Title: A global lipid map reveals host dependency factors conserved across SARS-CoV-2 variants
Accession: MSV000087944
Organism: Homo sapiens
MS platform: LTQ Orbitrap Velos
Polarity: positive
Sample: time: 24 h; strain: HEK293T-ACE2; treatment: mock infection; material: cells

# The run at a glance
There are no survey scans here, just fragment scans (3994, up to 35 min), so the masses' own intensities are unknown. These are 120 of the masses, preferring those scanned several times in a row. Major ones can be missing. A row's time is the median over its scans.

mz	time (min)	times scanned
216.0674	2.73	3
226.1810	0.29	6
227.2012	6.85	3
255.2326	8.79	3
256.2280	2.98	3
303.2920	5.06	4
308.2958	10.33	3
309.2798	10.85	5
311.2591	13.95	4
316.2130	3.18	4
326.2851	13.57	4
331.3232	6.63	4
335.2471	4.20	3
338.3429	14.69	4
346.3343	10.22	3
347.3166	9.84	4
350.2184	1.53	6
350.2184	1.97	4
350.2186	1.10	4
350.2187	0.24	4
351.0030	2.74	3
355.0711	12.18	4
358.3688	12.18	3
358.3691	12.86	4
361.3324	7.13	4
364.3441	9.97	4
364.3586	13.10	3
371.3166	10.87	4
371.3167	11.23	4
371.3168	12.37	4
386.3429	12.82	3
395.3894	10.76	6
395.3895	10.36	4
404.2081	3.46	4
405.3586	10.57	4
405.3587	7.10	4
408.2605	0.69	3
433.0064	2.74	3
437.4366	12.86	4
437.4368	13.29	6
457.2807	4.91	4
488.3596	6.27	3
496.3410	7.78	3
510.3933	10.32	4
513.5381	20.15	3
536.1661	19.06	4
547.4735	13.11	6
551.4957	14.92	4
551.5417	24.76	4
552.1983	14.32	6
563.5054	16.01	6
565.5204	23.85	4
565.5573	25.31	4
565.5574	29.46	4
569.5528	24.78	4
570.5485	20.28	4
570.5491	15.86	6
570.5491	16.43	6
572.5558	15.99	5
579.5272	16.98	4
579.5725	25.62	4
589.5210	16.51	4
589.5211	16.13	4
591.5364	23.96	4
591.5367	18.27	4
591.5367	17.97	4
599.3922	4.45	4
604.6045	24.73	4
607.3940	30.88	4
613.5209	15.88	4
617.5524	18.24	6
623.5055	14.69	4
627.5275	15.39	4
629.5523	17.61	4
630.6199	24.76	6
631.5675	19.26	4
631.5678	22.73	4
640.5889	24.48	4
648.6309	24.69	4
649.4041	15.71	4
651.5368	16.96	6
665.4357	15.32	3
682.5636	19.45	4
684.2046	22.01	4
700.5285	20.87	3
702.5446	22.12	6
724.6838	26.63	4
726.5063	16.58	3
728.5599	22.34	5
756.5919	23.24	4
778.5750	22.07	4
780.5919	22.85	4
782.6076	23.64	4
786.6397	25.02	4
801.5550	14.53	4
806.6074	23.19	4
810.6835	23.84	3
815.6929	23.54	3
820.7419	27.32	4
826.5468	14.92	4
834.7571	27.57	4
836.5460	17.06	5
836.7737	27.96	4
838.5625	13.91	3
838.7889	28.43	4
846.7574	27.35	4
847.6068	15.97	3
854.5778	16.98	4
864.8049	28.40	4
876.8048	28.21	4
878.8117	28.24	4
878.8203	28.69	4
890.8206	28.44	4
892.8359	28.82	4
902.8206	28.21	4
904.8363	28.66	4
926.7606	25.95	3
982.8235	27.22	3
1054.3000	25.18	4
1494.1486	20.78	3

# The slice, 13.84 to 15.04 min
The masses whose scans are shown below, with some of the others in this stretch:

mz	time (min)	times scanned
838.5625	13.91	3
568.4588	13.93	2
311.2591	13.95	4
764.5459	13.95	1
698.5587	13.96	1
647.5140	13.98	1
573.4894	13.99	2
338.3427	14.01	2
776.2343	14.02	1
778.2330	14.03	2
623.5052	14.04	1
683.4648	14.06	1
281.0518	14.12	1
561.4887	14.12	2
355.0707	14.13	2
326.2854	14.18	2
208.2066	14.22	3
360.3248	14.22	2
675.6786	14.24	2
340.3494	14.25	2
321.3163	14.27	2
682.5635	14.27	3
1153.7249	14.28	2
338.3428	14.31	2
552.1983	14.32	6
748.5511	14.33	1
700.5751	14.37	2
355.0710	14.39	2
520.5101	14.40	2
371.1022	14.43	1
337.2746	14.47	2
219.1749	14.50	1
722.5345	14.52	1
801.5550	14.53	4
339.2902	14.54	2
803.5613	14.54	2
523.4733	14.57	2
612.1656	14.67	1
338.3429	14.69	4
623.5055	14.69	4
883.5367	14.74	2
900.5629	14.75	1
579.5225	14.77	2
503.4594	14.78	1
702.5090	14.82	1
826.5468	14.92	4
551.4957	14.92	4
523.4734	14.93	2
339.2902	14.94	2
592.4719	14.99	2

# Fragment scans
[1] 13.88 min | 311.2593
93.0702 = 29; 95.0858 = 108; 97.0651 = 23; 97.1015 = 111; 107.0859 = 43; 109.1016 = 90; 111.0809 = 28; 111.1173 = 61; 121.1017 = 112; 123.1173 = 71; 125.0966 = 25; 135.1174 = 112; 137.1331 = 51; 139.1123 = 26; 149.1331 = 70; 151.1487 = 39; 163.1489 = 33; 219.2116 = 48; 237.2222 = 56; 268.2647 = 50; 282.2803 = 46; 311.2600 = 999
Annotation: Composition C19H35O3+; not identified further.
Assigned peaks: 311.2600 = precursor; 237.2222 = C16H29O+ (loss of C3H6O2); 219.2116 = C16H27+ (loss of C3H8O3); 163.1489 = C12H19+; 151.1487 = C11H19+; 149.1331 = C11H17+; 139.1123 = C9H15O+; 137.1331 = C10H17+; 135.1174 = C10H15+; 125.0966 = C8H13O+; 123.1173 = C9H15+; 121.1017 = C9H13+; 111.1173 = C8H15+; 111.0809 = C7H11O+; 109.1016 = C8H13+; 107.0859 = C8H11+; 97.1015 = C7H13+; 97.0651 = C6H9O+; 95.0858 = C7H11+; 93.0702 = C7H9+

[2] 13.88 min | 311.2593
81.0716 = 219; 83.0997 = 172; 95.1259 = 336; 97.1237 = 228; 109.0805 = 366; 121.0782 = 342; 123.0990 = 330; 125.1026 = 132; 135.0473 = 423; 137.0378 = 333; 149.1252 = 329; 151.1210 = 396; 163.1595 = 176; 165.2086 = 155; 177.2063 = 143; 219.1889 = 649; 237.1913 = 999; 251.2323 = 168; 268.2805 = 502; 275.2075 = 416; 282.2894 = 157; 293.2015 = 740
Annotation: Composition C19H35O3+; not identified further. A better scan would help confirm this. Much of the strong signal is not assigned to this ion.

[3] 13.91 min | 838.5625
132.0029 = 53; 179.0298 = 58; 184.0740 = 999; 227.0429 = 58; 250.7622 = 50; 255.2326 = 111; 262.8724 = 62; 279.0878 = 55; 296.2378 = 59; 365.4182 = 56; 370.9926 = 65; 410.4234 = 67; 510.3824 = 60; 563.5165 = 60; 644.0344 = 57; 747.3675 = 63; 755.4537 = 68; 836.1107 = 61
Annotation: Ion formula probably C46H81NO10P+. Class: Glycerophospholipids.
Assigned peaks: 563.5165 = C33H72O4P+; 510.3824 = C29H52NO6+; 296.2378 = C21H30N+; 279.0878 = C14H15O6+; 255.2326 = C16H31O2+; 184.0740 = C5H15NO4P+

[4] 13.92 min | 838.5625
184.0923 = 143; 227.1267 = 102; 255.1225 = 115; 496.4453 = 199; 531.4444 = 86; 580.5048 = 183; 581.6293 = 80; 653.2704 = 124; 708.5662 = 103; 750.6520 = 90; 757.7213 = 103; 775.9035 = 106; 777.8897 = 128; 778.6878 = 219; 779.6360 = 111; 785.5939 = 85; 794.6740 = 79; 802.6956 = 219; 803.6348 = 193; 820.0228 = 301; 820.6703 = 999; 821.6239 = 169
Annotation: Ion formula probably C46H81NO10P+. Much of the strong signal is not assigned to this ion.

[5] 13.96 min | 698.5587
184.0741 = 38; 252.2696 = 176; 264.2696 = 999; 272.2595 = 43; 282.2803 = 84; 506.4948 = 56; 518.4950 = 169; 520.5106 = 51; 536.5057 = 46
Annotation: hexosylceramide; HexCer 18:1;O2/16:1; C40H75NO8; [M+H]+.
Assigned peaks: 536.5057 = C34H66NO3+; 520.5106 = C34H66NO2+; 518.4950 = C34H64NO2+; 506.4948 = C33H64NO2+; 282.2803 = C18H36NO+; 272.2595 = C16H34NO2+; 264.2696 = C18H34N+; 252.2696 = C17H34N+

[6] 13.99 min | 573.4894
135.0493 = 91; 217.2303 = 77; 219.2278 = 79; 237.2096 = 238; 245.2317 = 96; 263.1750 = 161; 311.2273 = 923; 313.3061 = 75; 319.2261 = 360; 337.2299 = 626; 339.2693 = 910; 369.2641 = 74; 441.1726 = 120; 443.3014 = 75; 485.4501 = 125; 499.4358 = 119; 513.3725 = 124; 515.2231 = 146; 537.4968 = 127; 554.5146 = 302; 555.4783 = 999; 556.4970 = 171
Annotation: Ion formula probably C37H65O4+. Much of the strong signal is not assigned to this ion.

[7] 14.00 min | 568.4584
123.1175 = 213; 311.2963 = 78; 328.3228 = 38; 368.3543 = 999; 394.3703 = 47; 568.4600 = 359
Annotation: Ion formula probably C33H62NO6+.
Assigned peaks: 568.4600 = precursor; 394.3703 = C25H48NO2+; 368.3543 = C23H46NO2+; 311.2963 = C20H39O2+; 123.1175 = C9H15+

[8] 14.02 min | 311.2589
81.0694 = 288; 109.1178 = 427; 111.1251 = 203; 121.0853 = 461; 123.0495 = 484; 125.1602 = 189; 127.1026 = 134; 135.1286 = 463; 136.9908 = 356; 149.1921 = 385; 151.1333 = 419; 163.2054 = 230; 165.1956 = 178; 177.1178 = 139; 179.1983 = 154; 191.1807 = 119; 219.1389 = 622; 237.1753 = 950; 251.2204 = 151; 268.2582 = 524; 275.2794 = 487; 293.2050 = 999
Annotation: Ion formula probably C19H35O3+. Much of the strong signal is not assigned to this ion.

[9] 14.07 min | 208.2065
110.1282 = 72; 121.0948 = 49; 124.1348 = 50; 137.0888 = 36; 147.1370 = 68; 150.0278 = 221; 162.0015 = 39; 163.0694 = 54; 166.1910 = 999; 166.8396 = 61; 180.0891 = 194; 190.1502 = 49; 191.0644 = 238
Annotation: Ion formula probably C14H26N+. Much of the strong signal is not assigned to this ion.

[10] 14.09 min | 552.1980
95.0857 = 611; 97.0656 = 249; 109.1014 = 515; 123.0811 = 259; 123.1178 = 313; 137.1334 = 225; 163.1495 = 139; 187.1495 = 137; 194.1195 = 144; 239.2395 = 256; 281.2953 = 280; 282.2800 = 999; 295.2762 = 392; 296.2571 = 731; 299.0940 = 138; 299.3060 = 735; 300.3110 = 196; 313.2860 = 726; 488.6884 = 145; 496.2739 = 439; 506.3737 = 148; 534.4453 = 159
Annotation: By mass alone: 163.1495 C12H19+, 137.1334 C10H17+, 123.1178 C9H15+, 123.0811 C8H11O+, 109.1014 C8H13+, 97.0656 C6H9O+, 95.0857 C7H11+.

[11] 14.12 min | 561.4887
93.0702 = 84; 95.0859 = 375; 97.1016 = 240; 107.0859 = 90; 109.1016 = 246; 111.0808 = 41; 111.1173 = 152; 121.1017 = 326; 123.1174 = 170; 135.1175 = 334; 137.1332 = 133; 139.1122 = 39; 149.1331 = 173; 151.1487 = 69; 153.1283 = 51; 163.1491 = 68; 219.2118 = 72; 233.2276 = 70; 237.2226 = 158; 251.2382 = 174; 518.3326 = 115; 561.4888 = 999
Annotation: Ion formula probably C36H65O4+.
Assigned peaks: 561.4888 = precursor; 251.2382 = C17H31O+; 237.2226 = C16H29O+; 233.2276 = C17H29+; 219.2118 = C16H27+; 163.1491 = C12H19+; 153.1283 = C10H17O+; 151.1487 = C11H19+; 149.1331 = C11H17+; 139.1122 = C9H15O+; 137.1332 = C10H17+; 135.1175 = C10H15+; 123.1174 = C9H15+; 121.1017 = C9H13+; 111.1173 = C8H15+; 111.0808 = C7H11O+; 109.1016 = C8H13+; 107.0859 = C8H11+; 97.1016 = C7H13+; 95.0859 = C7H11+; 93.0702 = C7H9+

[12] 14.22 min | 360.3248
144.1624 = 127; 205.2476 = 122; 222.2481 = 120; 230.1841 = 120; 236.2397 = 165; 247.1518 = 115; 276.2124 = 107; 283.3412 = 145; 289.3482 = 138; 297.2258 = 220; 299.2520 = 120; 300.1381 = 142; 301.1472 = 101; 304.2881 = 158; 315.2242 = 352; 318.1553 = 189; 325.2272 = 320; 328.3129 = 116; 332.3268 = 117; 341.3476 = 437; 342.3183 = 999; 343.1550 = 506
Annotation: Composition C22H43NNaO+; not identified further. Another ion of the same compound would help confirm this. Much of the strong signal is not assigned to this ion.

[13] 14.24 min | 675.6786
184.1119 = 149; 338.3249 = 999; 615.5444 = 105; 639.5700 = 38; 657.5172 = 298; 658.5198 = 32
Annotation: Ion formula probably C44H87N2O2+. Another ion of the same compound would help confirm this. Much of the strong signal is not assigned to this ion.

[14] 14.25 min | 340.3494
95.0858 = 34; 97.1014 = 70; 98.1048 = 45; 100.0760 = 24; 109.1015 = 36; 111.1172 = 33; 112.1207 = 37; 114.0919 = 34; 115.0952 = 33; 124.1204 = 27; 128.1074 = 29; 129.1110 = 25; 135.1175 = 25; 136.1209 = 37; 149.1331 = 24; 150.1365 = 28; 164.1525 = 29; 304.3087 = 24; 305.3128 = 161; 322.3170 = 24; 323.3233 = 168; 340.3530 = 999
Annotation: Mass differences fit NH3 to 323.3233, H2O + NH3 to 305.3128. By mass alone: 135.1175 C10H15+, 128.1074 C7H14NO+, 114.0919 C6H12NO+, 111.1172 C8H15+, 109.1015 C8H13+, 100.0760 C5H10NO+, 97.1014 C7H13+, 95.0858 C7H11+.

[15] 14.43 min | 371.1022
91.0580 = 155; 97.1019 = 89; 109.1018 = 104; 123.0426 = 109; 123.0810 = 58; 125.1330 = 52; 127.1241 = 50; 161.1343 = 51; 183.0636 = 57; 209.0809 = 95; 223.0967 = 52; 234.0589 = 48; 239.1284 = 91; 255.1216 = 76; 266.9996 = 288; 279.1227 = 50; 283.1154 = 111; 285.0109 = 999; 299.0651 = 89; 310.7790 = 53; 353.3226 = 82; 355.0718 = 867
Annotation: By mass alone: 127.1241 C7H15N2+, 125.1330 C9H17+, 123.0810 C8H11O+, 109.1018 C8H13+, 97.1019 C7H13+.

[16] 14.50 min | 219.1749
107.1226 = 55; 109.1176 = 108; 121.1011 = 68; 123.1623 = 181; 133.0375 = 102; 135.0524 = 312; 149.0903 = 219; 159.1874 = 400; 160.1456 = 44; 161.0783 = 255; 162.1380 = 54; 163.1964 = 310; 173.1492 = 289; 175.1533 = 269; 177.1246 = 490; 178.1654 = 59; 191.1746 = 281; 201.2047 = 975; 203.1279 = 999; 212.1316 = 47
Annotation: Ion formula probably C15H23O+. The call may need more than this one scan. Much of the strong signal is not assigned to this ion.

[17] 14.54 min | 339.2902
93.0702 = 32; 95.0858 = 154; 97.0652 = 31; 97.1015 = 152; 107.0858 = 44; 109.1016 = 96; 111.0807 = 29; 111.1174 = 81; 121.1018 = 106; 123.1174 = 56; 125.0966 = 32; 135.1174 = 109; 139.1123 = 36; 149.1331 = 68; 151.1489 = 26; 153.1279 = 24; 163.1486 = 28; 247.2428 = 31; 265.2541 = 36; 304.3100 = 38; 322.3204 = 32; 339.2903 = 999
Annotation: Composition C21H39O3+; not identified further.
Assigned peaks: 339.2903 = precursor; 265.2541 = C18H33O+ (loss of C3H6O2); 247.2428 = C18H31+ (loss of C3H8O3); 163.1486 = C12H19+; 153.1279 = C10H17O+; 151.1489 = C11H19+; 149.1331 = C11H17+; 139.1123 = C9H15O+; 135.1174 = C10H15+; 125.0966 = C8H13O+; 123.1174 = C9H15+; 121.1018 = C9H13+; 111.1174 = C8H15+; 111.0807 = C7H11O+; 109.1016 = C8H13+; 107.0858 = C8H11+; 97.1015 = C7H13+; 97.0652 = C6H9O+; 95.0858 = C7H11+; 93.0702 = C7H9+

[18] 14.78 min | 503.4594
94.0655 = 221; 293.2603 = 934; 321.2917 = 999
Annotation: Tentative formulas, best first: C32H59N2O2+ 0.83. Top candidate: [M+H]+ of C32H58N2O2. If C32H59N2O2+: assigned product ions: 321.2917 C20H37N2O+, 293.2603 C18H33N2O+, 94.0655 C6H8N+.

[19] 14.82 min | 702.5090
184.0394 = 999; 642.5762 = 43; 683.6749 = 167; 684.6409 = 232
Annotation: Tentatively the lipid PC 30:2 (C38H72NO8P, [M+H]+).
Assigned peaks: 184.0394 = C11H6NO2+

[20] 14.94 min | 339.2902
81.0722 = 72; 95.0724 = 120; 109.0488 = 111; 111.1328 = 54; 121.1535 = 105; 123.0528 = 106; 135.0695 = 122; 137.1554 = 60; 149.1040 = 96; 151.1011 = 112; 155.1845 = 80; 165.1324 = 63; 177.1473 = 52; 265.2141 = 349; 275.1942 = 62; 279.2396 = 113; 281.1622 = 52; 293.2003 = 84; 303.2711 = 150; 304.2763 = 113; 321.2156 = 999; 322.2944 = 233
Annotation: Composition C21H39O3+; not identified further. A better scan would help confirm this. Much of the strong signal is not assigned to this ion.

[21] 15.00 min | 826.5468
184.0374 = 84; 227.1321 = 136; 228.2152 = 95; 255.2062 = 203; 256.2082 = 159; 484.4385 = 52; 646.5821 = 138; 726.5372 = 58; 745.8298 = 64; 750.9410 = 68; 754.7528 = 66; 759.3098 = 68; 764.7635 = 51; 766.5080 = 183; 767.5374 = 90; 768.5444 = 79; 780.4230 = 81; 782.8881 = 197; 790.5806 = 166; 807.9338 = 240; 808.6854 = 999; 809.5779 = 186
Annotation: Ion formula probably C41H81NO13P+. Another ion of the same compound would help confirm this.

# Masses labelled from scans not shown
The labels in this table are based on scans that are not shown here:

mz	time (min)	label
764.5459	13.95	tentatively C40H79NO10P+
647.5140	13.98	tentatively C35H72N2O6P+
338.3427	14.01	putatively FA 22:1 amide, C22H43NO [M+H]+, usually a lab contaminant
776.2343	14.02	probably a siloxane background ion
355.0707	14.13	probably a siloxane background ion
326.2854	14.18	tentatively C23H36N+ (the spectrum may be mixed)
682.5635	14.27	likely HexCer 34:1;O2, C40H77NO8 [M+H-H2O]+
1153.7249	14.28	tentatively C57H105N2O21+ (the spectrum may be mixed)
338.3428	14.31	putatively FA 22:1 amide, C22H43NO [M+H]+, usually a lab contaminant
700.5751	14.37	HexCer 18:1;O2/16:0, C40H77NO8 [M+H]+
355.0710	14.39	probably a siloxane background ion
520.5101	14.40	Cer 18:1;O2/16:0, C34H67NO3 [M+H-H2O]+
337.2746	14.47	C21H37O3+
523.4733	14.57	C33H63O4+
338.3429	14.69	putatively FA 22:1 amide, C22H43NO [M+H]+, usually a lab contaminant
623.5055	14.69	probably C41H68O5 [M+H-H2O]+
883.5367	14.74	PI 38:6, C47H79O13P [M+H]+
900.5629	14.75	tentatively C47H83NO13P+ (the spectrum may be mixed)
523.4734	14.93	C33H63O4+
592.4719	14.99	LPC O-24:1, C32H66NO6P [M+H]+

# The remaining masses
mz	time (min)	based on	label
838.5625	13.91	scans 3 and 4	tentatively C46H81NO10P+
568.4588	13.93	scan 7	tentatively C33H62NO6+
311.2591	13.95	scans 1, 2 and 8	C19H35O3+
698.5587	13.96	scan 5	HexCer 18:1;O2/16:1, C40H75NO8 [M+H]+
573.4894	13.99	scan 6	tentatively C37H65O4+ (the spectrum may be mixed)
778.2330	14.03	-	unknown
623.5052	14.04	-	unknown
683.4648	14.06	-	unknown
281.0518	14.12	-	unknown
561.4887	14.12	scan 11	tentatively C36H65O4+
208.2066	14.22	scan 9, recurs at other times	tentatively C14H26N+ (the spectrum may be mixed) (perhaps background, or a peak's tail)
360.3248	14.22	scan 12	probably C22H43NNaO+ (the spectrum may be mixed)
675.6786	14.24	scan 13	tentatively C44H87N2O2+ (the spectrum may be mixed)
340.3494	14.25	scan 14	unknown
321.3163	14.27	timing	probably [M+H-NH3]+ of the molecule that gives 338.3428 (putatively FA 22:1 amide), usually a lab contaminant
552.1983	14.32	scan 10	unknown
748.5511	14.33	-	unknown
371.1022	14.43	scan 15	unknown
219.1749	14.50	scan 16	tentatively C15H23O+ (the spectrum may be mixed)
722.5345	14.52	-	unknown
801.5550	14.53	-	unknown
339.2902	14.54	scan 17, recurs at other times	C21H39O3+ (perhaps background, or a peak's tail)
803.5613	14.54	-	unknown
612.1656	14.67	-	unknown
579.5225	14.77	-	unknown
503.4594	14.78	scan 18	unknown
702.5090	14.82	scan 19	tentatively PC 30:2, C38H72NO8P [M+H]+
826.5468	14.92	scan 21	tentatively C41H81NO13P+
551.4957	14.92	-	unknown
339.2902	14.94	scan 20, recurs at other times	probably C21H39O3+ (the spectrum may be mixed) (perhaps background, or a peak's tail)

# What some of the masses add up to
- At 14.31 min, 2 masses probably come from one molecule, putatively FA 22:1 amide (C22H43NO), usually a lab contaminant: 338.3428 [M+H]+ and 321.3163 [M+H-NH3]+.